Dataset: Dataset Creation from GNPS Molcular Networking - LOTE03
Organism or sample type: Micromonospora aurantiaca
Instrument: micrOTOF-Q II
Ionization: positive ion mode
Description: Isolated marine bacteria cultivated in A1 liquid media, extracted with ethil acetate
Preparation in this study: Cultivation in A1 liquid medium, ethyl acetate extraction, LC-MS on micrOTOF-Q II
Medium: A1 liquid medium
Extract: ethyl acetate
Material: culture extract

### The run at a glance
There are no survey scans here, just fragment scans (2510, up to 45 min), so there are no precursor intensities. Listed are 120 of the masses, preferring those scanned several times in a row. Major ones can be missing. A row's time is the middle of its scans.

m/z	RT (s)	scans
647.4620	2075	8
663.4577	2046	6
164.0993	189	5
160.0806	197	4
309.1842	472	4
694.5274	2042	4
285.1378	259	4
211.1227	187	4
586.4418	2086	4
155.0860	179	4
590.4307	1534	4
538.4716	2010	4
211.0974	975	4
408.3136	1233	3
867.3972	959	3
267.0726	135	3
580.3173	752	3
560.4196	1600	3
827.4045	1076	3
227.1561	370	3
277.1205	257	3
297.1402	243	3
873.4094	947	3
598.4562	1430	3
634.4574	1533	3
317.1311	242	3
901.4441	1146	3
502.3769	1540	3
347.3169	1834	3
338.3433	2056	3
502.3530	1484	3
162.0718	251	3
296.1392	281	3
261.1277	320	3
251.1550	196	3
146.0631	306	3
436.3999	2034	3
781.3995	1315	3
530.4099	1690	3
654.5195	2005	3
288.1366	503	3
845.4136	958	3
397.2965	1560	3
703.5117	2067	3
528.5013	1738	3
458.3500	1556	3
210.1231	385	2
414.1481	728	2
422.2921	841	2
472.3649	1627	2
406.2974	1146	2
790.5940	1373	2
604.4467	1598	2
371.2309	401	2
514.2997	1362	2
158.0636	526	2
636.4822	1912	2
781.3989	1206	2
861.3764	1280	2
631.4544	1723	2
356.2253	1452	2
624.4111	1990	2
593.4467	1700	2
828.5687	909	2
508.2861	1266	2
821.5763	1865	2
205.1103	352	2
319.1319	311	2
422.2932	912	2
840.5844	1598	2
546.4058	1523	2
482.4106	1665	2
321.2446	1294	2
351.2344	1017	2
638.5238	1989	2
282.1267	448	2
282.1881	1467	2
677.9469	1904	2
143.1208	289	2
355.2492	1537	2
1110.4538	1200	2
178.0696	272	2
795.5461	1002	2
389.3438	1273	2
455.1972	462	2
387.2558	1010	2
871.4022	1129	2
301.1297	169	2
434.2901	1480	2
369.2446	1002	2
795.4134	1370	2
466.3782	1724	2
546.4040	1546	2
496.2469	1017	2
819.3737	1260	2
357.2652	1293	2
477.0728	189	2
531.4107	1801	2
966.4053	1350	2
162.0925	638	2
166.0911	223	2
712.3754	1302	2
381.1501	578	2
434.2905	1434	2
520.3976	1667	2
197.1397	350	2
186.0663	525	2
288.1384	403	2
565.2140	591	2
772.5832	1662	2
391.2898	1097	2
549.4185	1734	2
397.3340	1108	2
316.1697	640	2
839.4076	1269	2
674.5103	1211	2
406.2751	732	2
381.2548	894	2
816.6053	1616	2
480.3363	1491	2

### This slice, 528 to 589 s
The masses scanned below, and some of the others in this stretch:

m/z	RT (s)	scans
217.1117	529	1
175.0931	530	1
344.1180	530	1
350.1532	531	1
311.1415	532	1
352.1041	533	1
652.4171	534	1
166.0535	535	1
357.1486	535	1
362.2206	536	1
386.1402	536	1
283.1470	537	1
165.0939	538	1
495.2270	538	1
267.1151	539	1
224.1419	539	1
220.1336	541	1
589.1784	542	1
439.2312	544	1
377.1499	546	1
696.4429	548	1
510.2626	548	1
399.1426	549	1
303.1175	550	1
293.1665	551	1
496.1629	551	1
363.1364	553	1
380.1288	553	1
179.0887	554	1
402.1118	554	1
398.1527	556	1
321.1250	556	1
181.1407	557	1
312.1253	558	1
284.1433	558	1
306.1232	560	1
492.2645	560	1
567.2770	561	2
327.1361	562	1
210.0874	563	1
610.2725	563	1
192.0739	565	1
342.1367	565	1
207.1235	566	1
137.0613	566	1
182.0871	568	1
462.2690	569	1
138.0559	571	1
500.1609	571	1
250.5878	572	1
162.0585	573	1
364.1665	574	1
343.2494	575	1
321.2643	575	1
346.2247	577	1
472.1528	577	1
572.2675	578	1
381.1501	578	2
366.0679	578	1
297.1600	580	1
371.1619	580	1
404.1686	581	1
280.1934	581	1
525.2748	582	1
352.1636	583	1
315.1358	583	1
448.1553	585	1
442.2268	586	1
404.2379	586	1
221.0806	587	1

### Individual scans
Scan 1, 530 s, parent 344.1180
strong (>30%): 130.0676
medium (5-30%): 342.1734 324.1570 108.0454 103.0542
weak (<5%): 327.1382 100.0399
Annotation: Unassigned.

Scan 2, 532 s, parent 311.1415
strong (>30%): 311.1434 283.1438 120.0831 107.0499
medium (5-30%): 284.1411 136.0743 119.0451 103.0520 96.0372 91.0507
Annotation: [M+H]+ of C18H18N2O3; probably cyclo(L-Tyr-Phe), O=C1NC(Cc2ccc(O)cc2)C(=O)NC1Cc1ccccc1 or a near isomer. Likely class: Carboxylic acids and derivatives.
Annotated peaks: m/z 283.1438 C17H19N2O2+ loss of CO; m/z 136.0743 C8H10NO+; m/z 119.0451 C3H7N2O3+; m/z 107.0499 C7H7O+; m/z 103.0520 C3H7N2O2+; m/z 91.0507 C2H7N2O2+

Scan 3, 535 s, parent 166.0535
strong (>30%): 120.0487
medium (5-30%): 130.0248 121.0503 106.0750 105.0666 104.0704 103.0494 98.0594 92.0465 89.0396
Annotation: Mass differences fit CH2O2 to 120.0487. Ranked ion formulas (unconfirmed): C5H12NO3S+, score 0.60. Top candidate: [M+H]+ of C5H11NO3S. If C5H12NO3S+: fragments: 120.0487 C4H10NOS+, 104.0704 C4H10NO2+, 98.0594 C5H8NO+.

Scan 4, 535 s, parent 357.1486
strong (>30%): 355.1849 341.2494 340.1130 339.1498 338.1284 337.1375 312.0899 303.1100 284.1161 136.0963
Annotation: Mass differences fit C2H7N to 312.0899. Fragments with one fitting formula: 136.0963 C5H14NO3+.

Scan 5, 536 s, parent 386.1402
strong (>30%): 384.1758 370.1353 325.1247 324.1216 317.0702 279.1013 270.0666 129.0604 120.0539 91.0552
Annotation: Ranked ion formulas (unconfirmed): C21H21FNO5+, score 0.09.

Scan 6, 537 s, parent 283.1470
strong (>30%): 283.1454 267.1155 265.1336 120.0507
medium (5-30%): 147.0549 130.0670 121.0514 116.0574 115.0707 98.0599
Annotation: Mass differences fit H2O to 265.1336.

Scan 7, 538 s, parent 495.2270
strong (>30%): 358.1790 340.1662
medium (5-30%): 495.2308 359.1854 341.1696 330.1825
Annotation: Ranked ion formulas (unconfirmed): C26H31N4O6+, score 0.21.

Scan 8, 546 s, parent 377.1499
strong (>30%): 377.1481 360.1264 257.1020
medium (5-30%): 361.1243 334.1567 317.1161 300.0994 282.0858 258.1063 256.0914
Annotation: Ion formula C17H21N4O6+; adduct and structure open. Likely class: Pteridines and derivatives.
Annotated peaks: m/z 377.1481 C17H21N4O6+ (precursor); m/z 317.1161 C16H17N2O5+ loss of CH4N2O; m/z 300.0994 C15H14N3O4+ loss of C2H7NO2; m/z 282.0858 C15H12N3O3+; m/z 256.0914 C10H14N3O5+

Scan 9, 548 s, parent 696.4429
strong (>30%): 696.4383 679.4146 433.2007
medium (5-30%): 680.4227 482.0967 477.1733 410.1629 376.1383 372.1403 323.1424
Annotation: Mass differences fit NH3 to 679.4146. Ranked ion formulas (unconfirmed): C34H63N3NaO10+, score 0.09.

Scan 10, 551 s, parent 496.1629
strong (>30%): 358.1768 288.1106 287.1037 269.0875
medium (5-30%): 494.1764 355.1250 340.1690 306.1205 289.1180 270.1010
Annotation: Ranked ion formulas (unconfirmed): C26H26NO9+, score 0.37.

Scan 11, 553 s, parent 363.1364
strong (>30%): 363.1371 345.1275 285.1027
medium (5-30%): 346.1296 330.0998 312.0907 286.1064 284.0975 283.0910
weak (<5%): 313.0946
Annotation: Best ion formula, uncertain: C21H19N2O4+.
Candidates for C21H18N2O4 [M+H]+, with the chance of each: 2-anilino-5-(4-methylanilino)terephthalic acid, Cc1ccc(Nc2cc(C(=O)O)c(Nc3ccccc3)cc2C(=O)O)cc1 (0.21); 4-anilino-5-(N-methylanilino)phthalic acid, CN(c1ccccc1)c1cc(C(=O)O)c(C(=O)O)cc1Nc1ccccc1 (0.04); none of these (0.75)
Annotated peaks: m/z 363.1371 C21H19N2O4+ (precursor); m/z 345.1275 C21H17N2O3+ loss of H2O; m/z 285.1027 C19H13N2O+ loss of C2H6O3

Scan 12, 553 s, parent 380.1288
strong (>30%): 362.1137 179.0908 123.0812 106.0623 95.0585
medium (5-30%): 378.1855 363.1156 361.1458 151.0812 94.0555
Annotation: Unassigned.

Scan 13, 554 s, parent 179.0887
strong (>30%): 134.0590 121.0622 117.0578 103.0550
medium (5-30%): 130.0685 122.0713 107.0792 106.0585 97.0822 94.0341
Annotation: Unknown.

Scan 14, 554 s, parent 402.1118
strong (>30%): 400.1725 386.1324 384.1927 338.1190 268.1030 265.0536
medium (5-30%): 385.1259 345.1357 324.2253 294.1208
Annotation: Unassigned.

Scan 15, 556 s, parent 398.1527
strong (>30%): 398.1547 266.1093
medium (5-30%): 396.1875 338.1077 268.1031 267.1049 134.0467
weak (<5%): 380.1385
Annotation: Ion C16H24N5O5S+, likely [M+H]+ of C16H23N5O5S; structure open. Likely class: Purine nucleosides.
Candidates for C16H23N5O5S [M+H]+, with the chance of each: 2-Methylthioribosyl-trans-zeatin, CSc1nc(NCC=C(C)CO)c2ncn(C3OC(CO)C(O)C3O)c2n1 (0.15); CSc1nc(NC(O)C=C(C)C)c2ncn(C3OC(CO)C(O)C3O)c2n1 (0.11); none of these (0.74)
Annotated peaks: m/z 380.1385 C16H22N5O4S+ loss of H2O; m/z 266.1093 C11H16N5OS+

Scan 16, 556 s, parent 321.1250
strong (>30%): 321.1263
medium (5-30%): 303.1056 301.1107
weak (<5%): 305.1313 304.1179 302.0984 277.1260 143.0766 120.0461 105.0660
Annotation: Best ion formula, uncertain: C19H17N2O3+. This scan alone may not settle the call.

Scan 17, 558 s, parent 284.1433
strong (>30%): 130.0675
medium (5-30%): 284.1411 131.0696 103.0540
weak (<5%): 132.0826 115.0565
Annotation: Ion formula C16H18N3O2+; adduct and structure open. Some main peaks are unassigned, so the spectrum may be mixed.

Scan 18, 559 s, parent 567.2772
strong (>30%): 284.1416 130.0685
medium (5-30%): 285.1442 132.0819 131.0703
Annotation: Ion formula C32H35N6O4+; adduct and structure open. Some main peaks are unassigned, so the spectrum may be mixed.

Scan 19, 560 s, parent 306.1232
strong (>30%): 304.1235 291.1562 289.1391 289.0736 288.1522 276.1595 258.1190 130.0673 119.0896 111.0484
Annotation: Mass differences fit CH4S to 258.1190.

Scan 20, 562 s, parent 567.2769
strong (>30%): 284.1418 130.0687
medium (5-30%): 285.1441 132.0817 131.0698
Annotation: Ion formula C32H35N6O4+; adduct and structure open. Some main peaks are unassigned, so the spectrum may be mixed.

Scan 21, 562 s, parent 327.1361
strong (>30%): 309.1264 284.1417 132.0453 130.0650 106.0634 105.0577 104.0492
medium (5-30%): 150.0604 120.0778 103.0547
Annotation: Best ion formula, uncertain: C18H19N2O4+.
Annotated peaks: m/z 309.1264 C18H17N2O3+ loss of H2O; m/z 132.0453 C8H6NO+; m/z 130.0650 C9H8N+; m/z 104.0492 C7H6N+; m/z 103.0547 C8H7+

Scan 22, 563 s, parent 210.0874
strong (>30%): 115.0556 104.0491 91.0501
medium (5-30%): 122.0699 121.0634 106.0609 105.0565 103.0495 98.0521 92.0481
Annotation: Ranked ion formulas (unconfirmed): C9H12N3O3+, score 0.58. Top candidate: [M+H]+ of C9H11N3O3. If C9H12N3O3+: peaks explained: 122.0699 C6H8N3+, 105.0565 C4H9O3+, 104.0491 C7H6N+, 103.0495 C3H7N2O2+, 92.0481 C6H6N+, 91.0501 C2H7N2O2+.

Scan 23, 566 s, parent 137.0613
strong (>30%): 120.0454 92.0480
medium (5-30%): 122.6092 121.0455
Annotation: Best ion formula, uncertain: C8H9O2+. Some main peaks are unassigned, so the spectrum may be mixed.

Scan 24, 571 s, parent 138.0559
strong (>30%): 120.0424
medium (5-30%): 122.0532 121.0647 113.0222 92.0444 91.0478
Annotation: Best ion formula, uncertain: C7H8NO2+. This scan alone may not settle the call.

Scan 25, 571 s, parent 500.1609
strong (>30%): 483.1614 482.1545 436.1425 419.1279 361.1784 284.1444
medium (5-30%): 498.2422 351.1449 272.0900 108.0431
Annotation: Mass differences fit CH2O2 + H2O to 436.1425.

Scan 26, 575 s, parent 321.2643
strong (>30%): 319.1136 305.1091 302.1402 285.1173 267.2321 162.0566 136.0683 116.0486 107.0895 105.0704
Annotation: Mass differences fit 3 H2O to 267.2321.

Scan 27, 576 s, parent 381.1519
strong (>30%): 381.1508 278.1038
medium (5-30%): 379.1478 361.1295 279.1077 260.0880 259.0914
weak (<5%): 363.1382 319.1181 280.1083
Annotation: Ranked ion formulas (unconfirmed): C15H29N2O5S2+, score 0.09.

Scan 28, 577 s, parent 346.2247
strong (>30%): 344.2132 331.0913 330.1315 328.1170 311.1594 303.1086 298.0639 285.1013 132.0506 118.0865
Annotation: Fragments with one fitting formula: 118.0865 C5H12NO2+.

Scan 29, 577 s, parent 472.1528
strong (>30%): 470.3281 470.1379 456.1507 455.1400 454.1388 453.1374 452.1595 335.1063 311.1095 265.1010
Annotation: Mass differences fit H2O to 454.1388. Ranked ion formulas (unconfirmed): C26H22N3O6+, score 0.21.

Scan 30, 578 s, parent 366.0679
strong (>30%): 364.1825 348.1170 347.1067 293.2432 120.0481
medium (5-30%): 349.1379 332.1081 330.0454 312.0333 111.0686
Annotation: Mass differences fit 2 H2O to 330.0454, 3 H2O to 312.0333.

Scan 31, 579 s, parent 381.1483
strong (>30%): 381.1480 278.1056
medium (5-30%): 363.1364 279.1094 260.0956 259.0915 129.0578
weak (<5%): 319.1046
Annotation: Ranked ion formulas (unconfirmed): C21H21N2O5+, score 0.18.

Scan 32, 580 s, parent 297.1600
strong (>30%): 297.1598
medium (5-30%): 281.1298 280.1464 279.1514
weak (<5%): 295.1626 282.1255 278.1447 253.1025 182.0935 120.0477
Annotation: Best ion formula, uncertain: C18H21N2O2+.
Candidates for C18H20N2O2 [M+H]+, with the chance of each: CC12CCC(c3c(C(=O)O)nn(-c4ccccc4)c31)C2(C)C (0.16); (3-methoxyphenyl)-(1-propylbenzimidazol-2-yl)methanol, CCCn1c(C(O)c2cccc(OC)c2)nc2ccccc21 (0.07); none of these (0.77)
Annotated peaks: m/z 297.1598 C18H21N2O2+ (precursor); m/z 281.1298 C17H17N2O2+ loss of CH4; m/z 279.1514 C18H19N2O+ loss of H2O

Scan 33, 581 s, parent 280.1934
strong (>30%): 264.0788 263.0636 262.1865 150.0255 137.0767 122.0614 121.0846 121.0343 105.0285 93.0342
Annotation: Best ion formula, uncertain: C16H26NO3+. This scan alone may not settle the call.

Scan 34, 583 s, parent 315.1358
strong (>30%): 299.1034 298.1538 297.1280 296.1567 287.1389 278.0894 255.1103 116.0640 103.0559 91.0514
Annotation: Mass differences fit CO to 287.1389.

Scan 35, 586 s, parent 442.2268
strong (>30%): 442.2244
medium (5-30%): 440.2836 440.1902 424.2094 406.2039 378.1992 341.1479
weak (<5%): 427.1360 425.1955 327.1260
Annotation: Mass differences fit NH3 to 425.1955, 2 H2O to 406.2039.

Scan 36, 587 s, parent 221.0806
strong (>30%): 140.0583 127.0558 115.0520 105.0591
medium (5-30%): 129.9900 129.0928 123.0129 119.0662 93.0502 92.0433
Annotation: Fragments with one fitting formula: 129.0928 C7H13O2+.

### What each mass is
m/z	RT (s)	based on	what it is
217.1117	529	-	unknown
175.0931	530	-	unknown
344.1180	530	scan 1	unknown
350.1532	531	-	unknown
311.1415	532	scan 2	likely cyclo(L-Tyr-Phe) or an isomer, C18H18N2O3 [M+H]+
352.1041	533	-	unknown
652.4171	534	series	probably an ethoxylated polymer, in a series with steps of C2H4O
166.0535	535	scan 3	unknown
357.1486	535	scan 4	unknown
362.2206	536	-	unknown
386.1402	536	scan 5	unknown
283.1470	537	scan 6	unknown
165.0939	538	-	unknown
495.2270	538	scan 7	unknown
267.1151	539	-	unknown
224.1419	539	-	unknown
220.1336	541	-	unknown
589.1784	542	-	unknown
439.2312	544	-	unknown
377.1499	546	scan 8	C17H21N4O6+
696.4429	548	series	probably an ethoxylated polymer, in a series with steps of C2H4O
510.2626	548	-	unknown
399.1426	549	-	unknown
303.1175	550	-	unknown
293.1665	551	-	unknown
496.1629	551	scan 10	unknown
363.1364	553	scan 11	tentatively C21H19N2O4+
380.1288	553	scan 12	unknown
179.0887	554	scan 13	unknown
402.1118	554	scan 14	unknown
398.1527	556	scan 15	probably C16H23N5O5S [M+H]+
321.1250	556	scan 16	tentatively C19H17N2O3+
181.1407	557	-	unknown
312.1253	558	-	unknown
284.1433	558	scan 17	probably C16H18N3O2+ (the spectrum may be mixed)
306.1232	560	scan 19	unknown
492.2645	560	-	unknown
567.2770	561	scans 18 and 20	probably C32H35N6O4+ (the spectrum may be mixed)
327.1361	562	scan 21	tentatively C18H19N2O4+
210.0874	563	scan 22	unknown
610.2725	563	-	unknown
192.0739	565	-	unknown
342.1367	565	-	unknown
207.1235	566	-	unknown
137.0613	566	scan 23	tentatively C8H9O2+ (the spectrum may be mixed)
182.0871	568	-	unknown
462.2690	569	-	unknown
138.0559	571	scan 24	tentatively C7H8NO2+
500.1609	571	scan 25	unknown
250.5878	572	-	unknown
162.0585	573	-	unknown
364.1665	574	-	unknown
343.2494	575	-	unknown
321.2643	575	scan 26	unknown
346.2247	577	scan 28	unknown
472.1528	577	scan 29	unknown
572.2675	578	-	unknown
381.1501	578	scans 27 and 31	unknown
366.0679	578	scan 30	unknown
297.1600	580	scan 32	tentatively C18H21N2O2+
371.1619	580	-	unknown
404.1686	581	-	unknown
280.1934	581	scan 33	tentatively C16H26NO3+
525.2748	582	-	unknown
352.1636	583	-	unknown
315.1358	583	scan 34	unknown
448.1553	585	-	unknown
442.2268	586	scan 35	unknown
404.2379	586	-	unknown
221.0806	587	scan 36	unknown